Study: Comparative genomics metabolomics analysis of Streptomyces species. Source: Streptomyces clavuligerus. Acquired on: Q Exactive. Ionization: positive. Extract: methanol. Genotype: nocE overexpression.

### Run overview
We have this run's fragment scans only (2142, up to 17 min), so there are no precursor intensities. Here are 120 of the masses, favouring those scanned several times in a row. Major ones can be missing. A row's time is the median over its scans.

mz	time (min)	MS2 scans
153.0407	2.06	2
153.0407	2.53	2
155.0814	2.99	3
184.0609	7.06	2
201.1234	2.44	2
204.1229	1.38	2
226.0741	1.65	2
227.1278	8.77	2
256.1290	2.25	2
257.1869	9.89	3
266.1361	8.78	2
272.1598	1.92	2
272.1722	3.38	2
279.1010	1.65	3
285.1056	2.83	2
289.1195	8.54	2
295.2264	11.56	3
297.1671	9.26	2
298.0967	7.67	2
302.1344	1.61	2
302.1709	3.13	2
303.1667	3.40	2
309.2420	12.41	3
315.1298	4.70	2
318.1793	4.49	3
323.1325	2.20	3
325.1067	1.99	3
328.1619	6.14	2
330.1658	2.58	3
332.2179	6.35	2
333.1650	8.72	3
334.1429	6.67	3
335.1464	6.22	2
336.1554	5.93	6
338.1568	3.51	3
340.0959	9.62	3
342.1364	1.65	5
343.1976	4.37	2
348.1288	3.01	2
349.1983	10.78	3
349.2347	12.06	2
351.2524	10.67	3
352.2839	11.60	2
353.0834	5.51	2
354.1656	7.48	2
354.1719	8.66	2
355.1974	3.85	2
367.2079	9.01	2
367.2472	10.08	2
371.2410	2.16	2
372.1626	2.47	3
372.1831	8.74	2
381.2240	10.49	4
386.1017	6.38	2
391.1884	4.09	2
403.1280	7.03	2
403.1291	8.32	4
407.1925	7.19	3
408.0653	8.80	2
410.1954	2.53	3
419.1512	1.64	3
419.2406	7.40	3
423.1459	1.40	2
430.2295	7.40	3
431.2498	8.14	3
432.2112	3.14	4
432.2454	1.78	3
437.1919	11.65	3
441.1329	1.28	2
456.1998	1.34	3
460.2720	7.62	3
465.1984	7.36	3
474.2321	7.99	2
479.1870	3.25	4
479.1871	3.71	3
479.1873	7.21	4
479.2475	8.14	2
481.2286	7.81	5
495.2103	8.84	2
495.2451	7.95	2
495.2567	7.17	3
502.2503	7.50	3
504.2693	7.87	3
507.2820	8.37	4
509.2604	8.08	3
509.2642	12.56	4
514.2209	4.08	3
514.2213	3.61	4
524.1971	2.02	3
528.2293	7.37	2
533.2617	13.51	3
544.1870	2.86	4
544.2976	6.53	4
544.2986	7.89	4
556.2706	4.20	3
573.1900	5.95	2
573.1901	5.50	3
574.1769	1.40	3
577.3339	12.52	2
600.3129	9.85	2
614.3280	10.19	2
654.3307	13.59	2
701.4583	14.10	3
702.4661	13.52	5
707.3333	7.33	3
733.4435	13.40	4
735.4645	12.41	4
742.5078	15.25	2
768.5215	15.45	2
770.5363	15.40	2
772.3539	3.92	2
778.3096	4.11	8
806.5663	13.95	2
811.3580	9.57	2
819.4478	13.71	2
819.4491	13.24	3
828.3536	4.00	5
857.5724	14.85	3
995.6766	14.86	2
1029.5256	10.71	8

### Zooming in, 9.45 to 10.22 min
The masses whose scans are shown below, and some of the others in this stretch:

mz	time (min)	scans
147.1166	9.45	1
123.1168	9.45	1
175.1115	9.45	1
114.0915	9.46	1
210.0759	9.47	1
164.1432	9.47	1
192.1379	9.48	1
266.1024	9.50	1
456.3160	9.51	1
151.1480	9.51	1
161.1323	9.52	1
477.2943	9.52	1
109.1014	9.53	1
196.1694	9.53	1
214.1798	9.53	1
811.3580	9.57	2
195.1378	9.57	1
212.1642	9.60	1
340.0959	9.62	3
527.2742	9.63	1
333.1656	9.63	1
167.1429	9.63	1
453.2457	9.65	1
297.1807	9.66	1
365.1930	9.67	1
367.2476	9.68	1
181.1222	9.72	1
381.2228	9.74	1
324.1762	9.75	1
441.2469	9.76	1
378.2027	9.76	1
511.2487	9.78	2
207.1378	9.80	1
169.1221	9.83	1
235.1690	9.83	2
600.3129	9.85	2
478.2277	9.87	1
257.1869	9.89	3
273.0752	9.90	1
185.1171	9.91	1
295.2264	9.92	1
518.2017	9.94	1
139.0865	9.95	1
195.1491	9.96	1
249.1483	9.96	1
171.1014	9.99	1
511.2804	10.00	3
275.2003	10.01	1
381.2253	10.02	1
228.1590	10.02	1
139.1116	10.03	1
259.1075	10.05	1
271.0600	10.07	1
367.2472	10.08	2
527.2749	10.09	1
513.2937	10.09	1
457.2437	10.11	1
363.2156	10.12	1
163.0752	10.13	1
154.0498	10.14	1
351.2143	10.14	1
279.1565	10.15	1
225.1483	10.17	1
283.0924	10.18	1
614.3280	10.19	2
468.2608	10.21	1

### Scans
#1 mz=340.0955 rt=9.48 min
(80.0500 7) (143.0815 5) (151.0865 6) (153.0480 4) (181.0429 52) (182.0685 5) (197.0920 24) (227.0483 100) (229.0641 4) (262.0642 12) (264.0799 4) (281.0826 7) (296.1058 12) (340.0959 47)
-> Tentative composition C14H18N3O5S+. Estimated probability 0.69.
Peaks: 80.0500 C5H6N+; 143.0815 C6H11N2O2+; 151.0865 C8H11N2O+; 153.0480 C7H9N2S+; 181.0429 C8H9N2OS+; 197.0920 C9H13N2O3+; 227.0483 C9H11N2O3S+; 262.0642 C12H12N3O2S+ (loss of C2H6O3); 264.0799 C12H14N3O2S+ (loss of C2H4O3); 340.0959 C14H18N3O5S+ precursor

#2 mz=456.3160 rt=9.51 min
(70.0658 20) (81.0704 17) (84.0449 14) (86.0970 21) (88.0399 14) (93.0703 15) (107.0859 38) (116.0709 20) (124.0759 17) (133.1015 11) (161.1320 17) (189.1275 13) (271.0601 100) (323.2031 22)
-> Small ions: 133.1015 C10H13+, 124.0759 C7H10NO+, 116.0709 C5H10NO2+, 107.0859 C8H11+, 93.0703 C7H9+, 88.0399 C3H6NO2+, 86.0970 C5H12N+, 84.0449 C4H6NO+, 81.0704 C6H9+, 70.0658 C4H8N+. Often a marker: 86.0970 (leucine or isoleucine immonium), 70.0658 (proline immonium); isomers are possible. No confident formula. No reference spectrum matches.

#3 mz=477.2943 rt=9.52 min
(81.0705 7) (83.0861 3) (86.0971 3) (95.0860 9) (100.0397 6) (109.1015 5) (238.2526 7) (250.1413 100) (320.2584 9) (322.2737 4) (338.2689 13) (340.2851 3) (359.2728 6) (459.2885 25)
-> Small ions: 109.1015 C8H13+, 100.0397 C4H6NO2+, 95.0860 C7H11+, 81.0705 C6H9+. No confident formula. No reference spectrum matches.

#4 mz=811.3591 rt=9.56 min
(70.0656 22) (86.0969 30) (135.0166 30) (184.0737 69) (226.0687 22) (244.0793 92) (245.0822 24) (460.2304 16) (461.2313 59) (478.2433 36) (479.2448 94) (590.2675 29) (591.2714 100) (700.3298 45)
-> Small ions: 86.0969 C5H12N+, 70.0656 C4H8N+. Often a marker: 70.0656 (proline immonium); isomers are possible. No confident formula. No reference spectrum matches.

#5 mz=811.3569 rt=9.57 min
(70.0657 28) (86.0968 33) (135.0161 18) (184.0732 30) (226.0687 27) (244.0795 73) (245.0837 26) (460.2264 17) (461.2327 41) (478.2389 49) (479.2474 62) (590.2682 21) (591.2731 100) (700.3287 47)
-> Small ions: 86.0968 C5H12N+, 70.0657 C4H8N+. Often a marker: 70.0657 (proline immonium); isomers are possible. No confident formula. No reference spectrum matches.

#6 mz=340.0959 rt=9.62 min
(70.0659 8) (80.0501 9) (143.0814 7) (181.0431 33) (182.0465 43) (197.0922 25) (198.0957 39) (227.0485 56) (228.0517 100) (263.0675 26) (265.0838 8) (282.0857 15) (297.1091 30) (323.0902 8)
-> Small ions: 143.0814 C6H11N2O2+, 80.0501 C5H6N+. No confident formula. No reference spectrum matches.

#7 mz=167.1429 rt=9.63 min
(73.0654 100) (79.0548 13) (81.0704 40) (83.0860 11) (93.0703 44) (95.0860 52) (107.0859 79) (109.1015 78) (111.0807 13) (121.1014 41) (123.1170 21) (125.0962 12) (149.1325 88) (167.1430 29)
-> The ion is C11H19O+. Estimated probability 1.00.
Peaks: 73.0654 C4H9O+ (loss of C7H10); 79.0548 C6H7+ (loss of C5H12O); 81.0704 C6H9+ (loss of C5H10O); 83.0860 C6H11+ (loss of C5H8O); 93.0703 C7H9+ (loss of C4H10O); 95.0860 C7H11+ (loss of C4H8O); 107.0859 C8H11+ (loss of C3H8O); 109.1015 C8H13+ (loss of C3H6O); 111.0807 C7H11O+ (loss of C4H8); 121.1014 C9H13+ (loss of C2H6O); 123.1170 C9H15+ (loss of C2H4O); 125.0962 C8H13O+ (loss of C3H6); 149.1325 C11H17+ (loss of H2O); 167.1430 C11H19O+ precursor

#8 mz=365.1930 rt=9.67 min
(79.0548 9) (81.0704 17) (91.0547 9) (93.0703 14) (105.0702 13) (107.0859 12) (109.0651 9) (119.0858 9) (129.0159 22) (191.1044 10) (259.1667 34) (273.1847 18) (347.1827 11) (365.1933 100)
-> Likely formula C18H30O6 ([M+Na]+, ion C18H30NaO6+). Estimated probability 0.97. Class: Prenol lipids.
Peaks: 79.0548 C6H7+; 81.0704 C6H9+; 91.0547 C7H7+; 93.0703 C7H9+; 105.0702 C8H9+; 107.0859 C8H11+; 109.0651 C7H9O+; 119.0858 C9H11+; 129.0159 C3H6NaO4+; 191.1044 C10H16NaO2+; 259.1667 C15H24NaO2+; 273.1847 C18H25O2+; 347.1827 C18H28NaO5+ (loss of H2O); 365.1933 C18H30NaO6+ precursor

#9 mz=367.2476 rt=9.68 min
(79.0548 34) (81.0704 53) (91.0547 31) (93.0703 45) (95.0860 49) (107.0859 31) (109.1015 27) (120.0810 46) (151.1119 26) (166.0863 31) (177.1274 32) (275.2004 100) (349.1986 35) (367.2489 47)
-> Small ions: 151.1119 C10H15O+, 120.0810 C8H10N+, 109.1015 C8H13+, 107.0859 C8H11+, 95.0860 C7H11+, 93.0703 C7H9+, 91.0547 C7H7+, 81.0704 C6H9+, 79.0548 C6H7+. Often a marker: 120.0810 (phenylalanine immonium), 91.0547 (benzyl or tropylium); isomers are possible. No confident formula. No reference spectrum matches.

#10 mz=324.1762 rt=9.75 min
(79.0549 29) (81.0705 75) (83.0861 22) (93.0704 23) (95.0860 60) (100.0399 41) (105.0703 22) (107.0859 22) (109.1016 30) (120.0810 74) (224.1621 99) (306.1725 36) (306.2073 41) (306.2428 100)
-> Small ions: 120.0810 C8H10N+, 109.1016 C8H13+, 107.0859 C8H11+, 105.0703 C8H9+, 100.0399 C4H6NO2+, 95.0860 C7H11+, 93.0704 C7H9+, 83.0861 C6H11+, 81.0705 C6H9+, 79.0549 C6H7+. Often a marker: 120.0810 (phenylalanine immonium); isomers are possible. No confident formula. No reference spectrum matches.

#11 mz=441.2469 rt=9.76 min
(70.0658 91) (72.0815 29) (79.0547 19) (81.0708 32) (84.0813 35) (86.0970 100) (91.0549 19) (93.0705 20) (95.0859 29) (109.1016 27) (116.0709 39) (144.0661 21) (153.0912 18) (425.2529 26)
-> Small ions: 144.0661 C6H10NO3+, 116.0709 C5H10NO2+, 109.1016 C8H13+, 95.0859 C7H11+, 93.0705 C7H9+, 91.0549 C7H7+, 86.0970 C5H12N+, 84.0813 C5H10N+, 79.0547 C6H7+, 70.0658 C4H8N+. Often a marker: 91.0549 (benzyl or tropylium), 86.0970 (leucine or isoleucine immonium), 84.0813 (lysine or pipecolate immonium); isomers are possible. No confident formula. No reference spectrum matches.

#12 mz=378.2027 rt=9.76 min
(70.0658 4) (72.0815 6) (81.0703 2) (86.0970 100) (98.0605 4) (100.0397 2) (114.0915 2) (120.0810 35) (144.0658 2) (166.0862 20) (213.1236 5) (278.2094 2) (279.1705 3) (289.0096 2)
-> Likely formula C19H27N3O5 ([M+H]+, ion C19H28N3O5+). Estimated probability 0.98.
Peaks: 70.0658 C4H8N+; 72.0815 C4H10N+; 86.0970 C5H12N+; 120.0810 C8H10N+; 166.0862 C9H12NO2+; 213.1236 C10H17N2O3+

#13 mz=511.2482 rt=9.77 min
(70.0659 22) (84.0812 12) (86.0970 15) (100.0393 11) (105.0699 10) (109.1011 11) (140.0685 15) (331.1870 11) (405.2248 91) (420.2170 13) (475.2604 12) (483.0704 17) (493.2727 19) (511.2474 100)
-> Losses from the precursor: C6H12O6 to 331.1870. Small ions: 109.1011 C8H13+, 105.0699 C8H9+, 100.0393 C4H6NO2+, 86.0970 C5H12N+, 84.0812 C5H10N+. Often a marker: 86.0970 (leucine or isoleucine immonium); isomers are possible. No confident formula. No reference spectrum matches.

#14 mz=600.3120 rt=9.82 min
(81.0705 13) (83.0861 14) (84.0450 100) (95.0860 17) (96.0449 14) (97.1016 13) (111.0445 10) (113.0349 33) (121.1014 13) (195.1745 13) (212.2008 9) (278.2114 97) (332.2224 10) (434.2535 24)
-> Ranked ion formulas (unconfirmed): C28H46N3O11+ 0.68. The first would be C28H45N3O11 as [M+H]+. Assuming C28H46N3O11+: fragment formulas: 434.2535 C24H36NO6+, 332.2224 C20H30NO3+, 278.2114 C17H28NO2+, 212.2008 C13H26NO+, 195.1745 C13H23O+, 121.1014 C9H13+, 113.0349 C4H5N2O2+, 111.0445 C6H7O2+, 97.1016 C7H13+, 96.0449 C5H6NO+, 95.0860 C7H11+, 84.0450 C4H6NO+, 83.0861 C6H11+, 81.0705 C6H9+. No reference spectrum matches.

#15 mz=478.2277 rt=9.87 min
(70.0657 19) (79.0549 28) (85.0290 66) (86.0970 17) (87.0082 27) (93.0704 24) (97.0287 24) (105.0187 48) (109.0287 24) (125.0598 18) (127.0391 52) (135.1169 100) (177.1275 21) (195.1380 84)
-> The ion is C21H36NO11+. Estimated probability 1.00.
Peaks: 79.0549 C6H7+; 85.0290 C4H5O2+; 87.0082 C3H3O3+; 93.0704 C7H9+; 97.0287 C5H5O2+; 105.0187 C3H5O4+; 109.0287 C6H5O2+; 125.0598 C7H9O2+; 127.0391 C6H7O3+; 135.1169 C10H15+; 177.1275 C12H17O+; 195.1380 C12H19O2+

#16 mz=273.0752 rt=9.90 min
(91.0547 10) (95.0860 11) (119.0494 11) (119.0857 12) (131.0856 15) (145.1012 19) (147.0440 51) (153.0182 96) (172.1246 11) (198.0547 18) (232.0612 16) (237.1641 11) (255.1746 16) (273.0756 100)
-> The ion is C15H13O5+. Estimated probability 1.00.
Peaks: 91.0547 C7H7+; 119.0494 C8H7O+; 147.0440 C9H7O2+; 153.0182 C7H5O4+; 273.0756 C15H13O5+ precursor
Ranked candidates for C15H12O5 [M+H]+: Naringenin chalcone, O=C(C=Cc1ccc(O)cc1)c1c(O)cc(O)cc1O, p=0.10; naringenin, O=C1CC(c2ccc(O)cc2)Oc2cc(O)cc(O)c21, p=0.10; 5,7,3'-Trihydroxyflavanone, O=C1CC(c2cccc(O)c2)Oc2cc(O)cc(O)c21, p=0.07; none of these, p=0.73

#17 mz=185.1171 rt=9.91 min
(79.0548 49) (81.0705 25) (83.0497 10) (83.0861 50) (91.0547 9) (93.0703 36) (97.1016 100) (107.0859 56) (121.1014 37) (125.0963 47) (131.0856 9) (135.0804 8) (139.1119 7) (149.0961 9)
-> The ion is C10H17O3+. Estimated probability 1.00.
Peaks: 79.0548 C6H7+; 81.0705 C6H9+; 83.0497 C5H7O+; 83.0861 C6H11+; 91.0547 C7H7+; 93.0703 C7H9+ (loss of C3H8O3); 97.1016 C7H13+ (loss of C3H4O3); 107.0859 C8H11+ (loss of C2H6O3); 121.1014 C9H13+ (loss of CH2O2 + H2O); 125.0963 C8H13O+ (loss of C2H4O2); 131.0856 C10H11+ (loss of 3 H2O); 135.0804 C9H11O+; 139.1119 C9H15O+ (loss of CH2O2); 149.0961 C10H13O+ (loss of 2 H2O)

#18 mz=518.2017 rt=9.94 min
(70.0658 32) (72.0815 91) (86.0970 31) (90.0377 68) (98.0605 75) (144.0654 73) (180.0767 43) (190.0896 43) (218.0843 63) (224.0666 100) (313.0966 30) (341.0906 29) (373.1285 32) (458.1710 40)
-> Small ions: 144.0654 C6H10NO3+, 98.0605 C5H8NO+, 86.0970 C5H12N+, 70.0658 C4H8N+. Often a marker: 86.0970 (leucine or isoleucine immonium), 70.0658 (proline immonium); isomers are possible. No confident formula. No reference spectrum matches.

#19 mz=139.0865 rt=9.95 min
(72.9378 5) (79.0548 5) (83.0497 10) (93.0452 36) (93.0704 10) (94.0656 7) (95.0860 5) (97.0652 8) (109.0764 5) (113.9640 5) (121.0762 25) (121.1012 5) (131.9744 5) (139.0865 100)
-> The ion is C7H11N2O+. Estimated probability 0.98.
Peaks: 79.0548 C6H7+ (loss of CH4N2O); 83.0497 C5H7O+ (loss of C2H4N2); 93.0452 C5H5N2+ (loss of C2H6O); 94.0656 C6H8N+ (loss of CH3NO); 97.0652 C6H9O+ (loss of CH2N2); 109.0764 C6H9N2+ (loss of CH2O); 121.0762 C7H9N2+ (loss of H2O); 139.0865 C7H11N2O+ precursor

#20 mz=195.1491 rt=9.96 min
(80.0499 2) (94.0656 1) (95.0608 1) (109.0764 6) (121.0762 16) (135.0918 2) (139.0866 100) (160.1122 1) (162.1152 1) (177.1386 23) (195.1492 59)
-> The ion is C11H19N2O+. Estimated probability 1.00. Class: Diazines.
Peaks: 109.0764 C6H9N2+ (loss of C5H10O); 121.0762 C7H9N2+ (loss of C4H10O); 139.0866 C7H11N2O+ (loss of C4H8); 177.1386 C11H17N2+ (loss of H2O); 195.1492 C11H19N2O+ precursor

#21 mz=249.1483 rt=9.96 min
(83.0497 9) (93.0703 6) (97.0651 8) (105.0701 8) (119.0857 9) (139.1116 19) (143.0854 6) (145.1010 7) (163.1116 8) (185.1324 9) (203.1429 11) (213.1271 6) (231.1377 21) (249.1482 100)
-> Likely formula C15H20O3 ([M+H]+, ion C15H21O3+). Estimated probability 0.97.
Peaks: 83.0497 C5H7O+; 93.0703 C7H9+; 97.0651 C6H9O+; 105.0701 C8H9+; 119.0857 C9H11+; 139.1116 C9H15O+; 143.0854 C11H11+; 145.1010 C11H13+; 163.1116 C11H15O+ (loss of C4H6O2); 185.1324 C14H17+ (loss of CH2O2 + H2O); 203.1429 C14H19O+ (loss of CH2O2); 213.1271 C15H17O+ (loss of 2 H2O); 231.1377 C15H19O2+ (loss of H2O); 249.1482 C15H21O3+ precursor

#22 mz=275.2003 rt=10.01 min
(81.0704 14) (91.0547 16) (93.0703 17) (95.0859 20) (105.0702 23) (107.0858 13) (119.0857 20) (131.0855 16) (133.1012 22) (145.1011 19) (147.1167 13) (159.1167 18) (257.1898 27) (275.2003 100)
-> The ion is C18H27O2+. Estimated probability 1.00.
Peaks: 81.0704 C6H9+; 91.0547 C7H7+; 93.0703 C7H9+; 95.0859 C7H11+; 105.0702 C8H9+; 107.0858 C8H11+; 119.0857 C9H11+; 131.0855 C10H11+; 133.1012 C10H13+; 145.1011 C11H13+; 147.1167 C11H15+; 159.1167 C12H15+; 257.1898 C18H25O+ (loss of H2O); 275.2003 C18H27O2+ precursor

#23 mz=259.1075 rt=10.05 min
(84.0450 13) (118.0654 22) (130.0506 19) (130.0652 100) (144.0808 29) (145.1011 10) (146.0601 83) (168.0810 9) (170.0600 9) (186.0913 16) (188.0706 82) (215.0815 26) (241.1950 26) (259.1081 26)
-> The ion is C14H15N2O3+. Estimated probability 0.99.
Peaks: 84.0450 C4H6NO+; 118.0654 C8H8N+; 130.0506 C5H8NO3+; 130.0652 C9H8N+; 144.0808 C10H10N+; 145.1011 C11H13+; 146.0601 C9H8NO+; 168.0810 C12H10N+ (loss of C2H5NO3); 170.0600 C11H8NO+ (loss of C3H7NO2); 186.0913 C12H12NO+ (loss of C2H3NO2); 188.0706 C11H10NO2+ (loss of C3H5NO); 215.0815 C12H11N2O2+ (loss of C2H4O); 259.1081 C14H15N2O3+ precursor

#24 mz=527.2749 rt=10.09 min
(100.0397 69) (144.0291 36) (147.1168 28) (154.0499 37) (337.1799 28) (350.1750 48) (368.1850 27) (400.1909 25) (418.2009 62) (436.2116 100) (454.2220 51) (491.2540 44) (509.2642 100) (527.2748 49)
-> Likely formula C29H38N2O7 ([M+H]+, ion C29H39N2O7+). Estimated probability 0.86.
Peaks: 100.0397 C4H6NO2+; 144.0291 C5H6NO4+; 147.1168 C11H15+; 154.0499 C7H8NO3+; 337.1799 C22H25O3+; 350.1750 C22H24NO3+; 368.1850 C19H28O7+•; 400.1909 C26H26NO3+; 418.2009 C26H28NO4+; 436.2116 C26H30NO5+ (loss of C3H9NO2); 454.2220 C26H32NO6+ (loss of C3H7NO); 491.2540 C29H35N2O5+ (loss of 2 H2O); 509.2642 C29H37N2O6+ (loss of H2O); 527.2748 C29H39N2O7+ precursor
Ranked candidates for C29H38N2O7 [M+H]+: 10-epi-hydroxymaltophilin, CCC1CC2CC3C4CC=CC(=O)NCCC(O)C5NC(=O)C(=C(O)C=CC4CC(=O)C3C2(O)C1C)C5=O, p=0.10; none of these, p=0.90

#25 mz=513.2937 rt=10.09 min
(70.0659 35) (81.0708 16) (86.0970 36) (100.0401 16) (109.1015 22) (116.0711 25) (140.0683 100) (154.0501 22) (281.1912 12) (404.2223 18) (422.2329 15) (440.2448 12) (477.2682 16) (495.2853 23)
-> Losses from the precursor: H2O to 495.2853. Small ions: 154.0501 C7H8NO3+, 116.0711 C5H10NO2+, 109.1015 C8H13+, 86.0970 C5H12N+. Often a marker: 86.0970 (leucine or isoleucine immonium); isomers are possible. No confident formula. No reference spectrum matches.

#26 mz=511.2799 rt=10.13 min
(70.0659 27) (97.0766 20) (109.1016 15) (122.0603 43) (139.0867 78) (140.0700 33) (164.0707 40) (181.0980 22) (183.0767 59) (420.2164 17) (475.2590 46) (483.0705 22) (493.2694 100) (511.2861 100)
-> Level 3: related to the [M+H]+ ion of a known compound, CC(=O)C1C(C)CC2C1C=CC1C3CC=CC(=O)NCCC(O)c4[nH]c(O)c(c4O)C(=O)C=CC3CC12, with +H2 (+2.0157 Da). That gives C29H38N2O6 ([M+H]+). The link is tentative.
Peaks: 70.0659 C4H8N+; 109.1016 C8H13+; 122.0603 C7H8NO+; 139.0867 C7H11N2O+; 140.0700 C7H10NO2+; 164.0707 C9H10NO2+; 181.0980 C9H13N2O2+; 183.0767 C8H11N2O3+; 420.2164 C26H30NO4+ (loss of C3H9NO2); 475.2590 C29H35N2O4+ (loss of 2 H2O); 493.2694 C29H37N2O5+ (loss of H2O); 511.2861 C29H39N2O6+ precursor

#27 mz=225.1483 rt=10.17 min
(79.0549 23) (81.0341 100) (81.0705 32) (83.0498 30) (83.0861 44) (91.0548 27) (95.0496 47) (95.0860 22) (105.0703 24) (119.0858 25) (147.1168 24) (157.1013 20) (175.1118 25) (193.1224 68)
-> Likely formula C13H20O3 ([M+H]+, ion C13H21O3+). Estimated probability 0.98.
Peaks: 79.0549 C6H7+; 81.0341 C5H5O+; 81.0705 C6H9+; 83.0498 C5H7O+; 83.0861 C6H11+; 91.0548 C7H7+; 95.0496 C6H7O+; 95.0860 C7H11+; 105.0703 C8H9+; 119.0858 C9H11+; 147.1168 C11H15+ (loss of C2H6O3); 157.1013 C12H13+; 175.1118 C12H15O+; 193.1224 C12H17O2+ (loss of CH4O)
Ranked candidates for C13H20O3 [M+H]+: methyl 8-(furan-2-yl)octanoate, COC(=O)CCCCCCCc1ccco1, p=0.22; none of these, p=0.78

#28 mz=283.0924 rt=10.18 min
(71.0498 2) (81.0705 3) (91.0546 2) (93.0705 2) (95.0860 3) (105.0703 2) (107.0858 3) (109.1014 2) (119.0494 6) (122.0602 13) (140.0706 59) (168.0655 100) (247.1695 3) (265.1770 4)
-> Likely formula C12H14N2O6 ([M+H]+, ion C12H15N2O6+). Estimated probability 0.87.
Peaks: 119.0494 C8H7O+; 122.0602 C7H8NO+; 140.0706 C7H10NO2+; 168.0655 C8H10NO3+
Ranked candidates for C12H14N2O6 [M+H]+: O=C(CCCn1c(O)ccc1O)On1c(O)ccc1O, p=0.37; none of these, p=0.63

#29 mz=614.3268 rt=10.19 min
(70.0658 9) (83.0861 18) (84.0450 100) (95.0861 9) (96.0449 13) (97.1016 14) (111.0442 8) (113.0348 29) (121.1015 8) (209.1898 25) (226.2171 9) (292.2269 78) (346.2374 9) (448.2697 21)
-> Tentative composition C29H48N3O11+. Estimated probability 0.56.
Peaks: 70.0658 C4H8N+; 83.0861 C6H11+; 84.0450 C4H6NO+; 95.0861 C7H11+; 96.0449 C5H6NO+; 97.1016 C7H13+; 111.0442 C6H7O2+; 113.0348 C4H5N2O2+; 121.1015 C9H13+; 209.1898 C14H25O+; 226.2171 C14H28NO+; 292.2269 C18H30NO2+; 346.2374 C21H32NO3+; 448.2697 C25H38NO6+

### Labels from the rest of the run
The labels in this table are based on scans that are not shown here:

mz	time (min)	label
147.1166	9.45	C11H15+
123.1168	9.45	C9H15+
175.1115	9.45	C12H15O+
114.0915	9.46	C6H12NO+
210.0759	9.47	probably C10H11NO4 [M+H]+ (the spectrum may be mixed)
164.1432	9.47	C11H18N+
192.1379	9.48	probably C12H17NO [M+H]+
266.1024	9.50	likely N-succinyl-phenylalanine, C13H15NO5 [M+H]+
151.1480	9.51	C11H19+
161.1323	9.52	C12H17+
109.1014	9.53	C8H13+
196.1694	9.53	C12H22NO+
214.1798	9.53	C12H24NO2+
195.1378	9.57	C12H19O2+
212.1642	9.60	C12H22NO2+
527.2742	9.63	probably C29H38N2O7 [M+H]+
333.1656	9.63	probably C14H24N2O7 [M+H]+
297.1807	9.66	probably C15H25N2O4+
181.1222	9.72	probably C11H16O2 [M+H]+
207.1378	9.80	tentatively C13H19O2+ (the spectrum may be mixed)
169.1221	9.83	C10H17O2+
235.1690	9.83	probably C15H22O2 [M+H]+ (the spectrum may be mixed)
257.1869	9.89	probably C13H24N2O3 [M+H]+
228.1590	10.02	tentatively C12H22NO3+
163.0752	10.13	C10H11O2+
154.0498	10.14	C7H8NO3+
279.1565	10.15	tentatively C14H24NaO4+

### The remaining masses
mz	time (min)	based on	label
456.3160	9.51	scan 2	unlabelled
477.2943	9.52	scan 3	unlabelled
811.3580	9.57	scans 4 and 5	unlabelled
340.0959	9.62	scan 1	tentatively C14H18N3O5S+
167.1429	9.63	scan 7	C11H19O+
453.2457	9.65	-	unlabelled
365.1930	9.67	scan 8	probably C18H30O6 [M+Na]+
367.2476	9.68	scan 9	unlabelled
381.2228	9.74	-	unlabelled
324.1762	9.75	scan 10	unlabelled
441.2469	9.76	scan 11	unlabelled
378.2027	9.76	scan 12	probably C19H27N3O5 [M+H]+
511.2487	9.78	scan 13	unlabelled
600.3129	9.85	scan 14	unlabelled
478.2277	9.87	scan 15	C21H36NO11+
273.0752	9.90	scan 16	C15H13O5+
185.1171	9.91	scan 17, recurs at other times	C10H17O3+ (perhaps background, or a peak's tail)
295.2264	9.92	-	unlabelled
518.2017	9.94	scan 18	unlabelled
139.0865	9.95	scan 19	C7H11N2O+
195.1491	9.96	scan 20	C11H19N2O+
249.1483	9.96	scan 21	probably C15H20O3 [M+H]+
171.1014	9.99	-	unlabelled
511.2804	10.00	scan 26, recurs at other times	probably C29H38N2O6 [M+H]+ (perhaps background, or a peak's tail)
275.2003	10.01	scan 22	C18H27O2+
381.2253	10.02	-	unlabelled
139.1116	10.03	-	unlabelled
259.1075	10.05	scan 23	C14H15N2O3+
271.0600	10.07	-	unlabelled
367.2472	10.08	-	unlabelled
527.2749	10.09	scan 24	probably C29H38N2O7 [M+H]+
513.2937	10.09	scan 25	unlabelled
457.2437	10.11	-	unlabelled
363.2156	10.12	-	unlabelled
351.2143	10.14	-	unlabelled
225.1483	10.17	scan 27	probably C13H20O3 [M+H]+
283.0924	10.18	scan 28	probably C12H14N2O6 [M+H]+
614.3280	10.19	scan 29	tentatively C29H48N3O11+
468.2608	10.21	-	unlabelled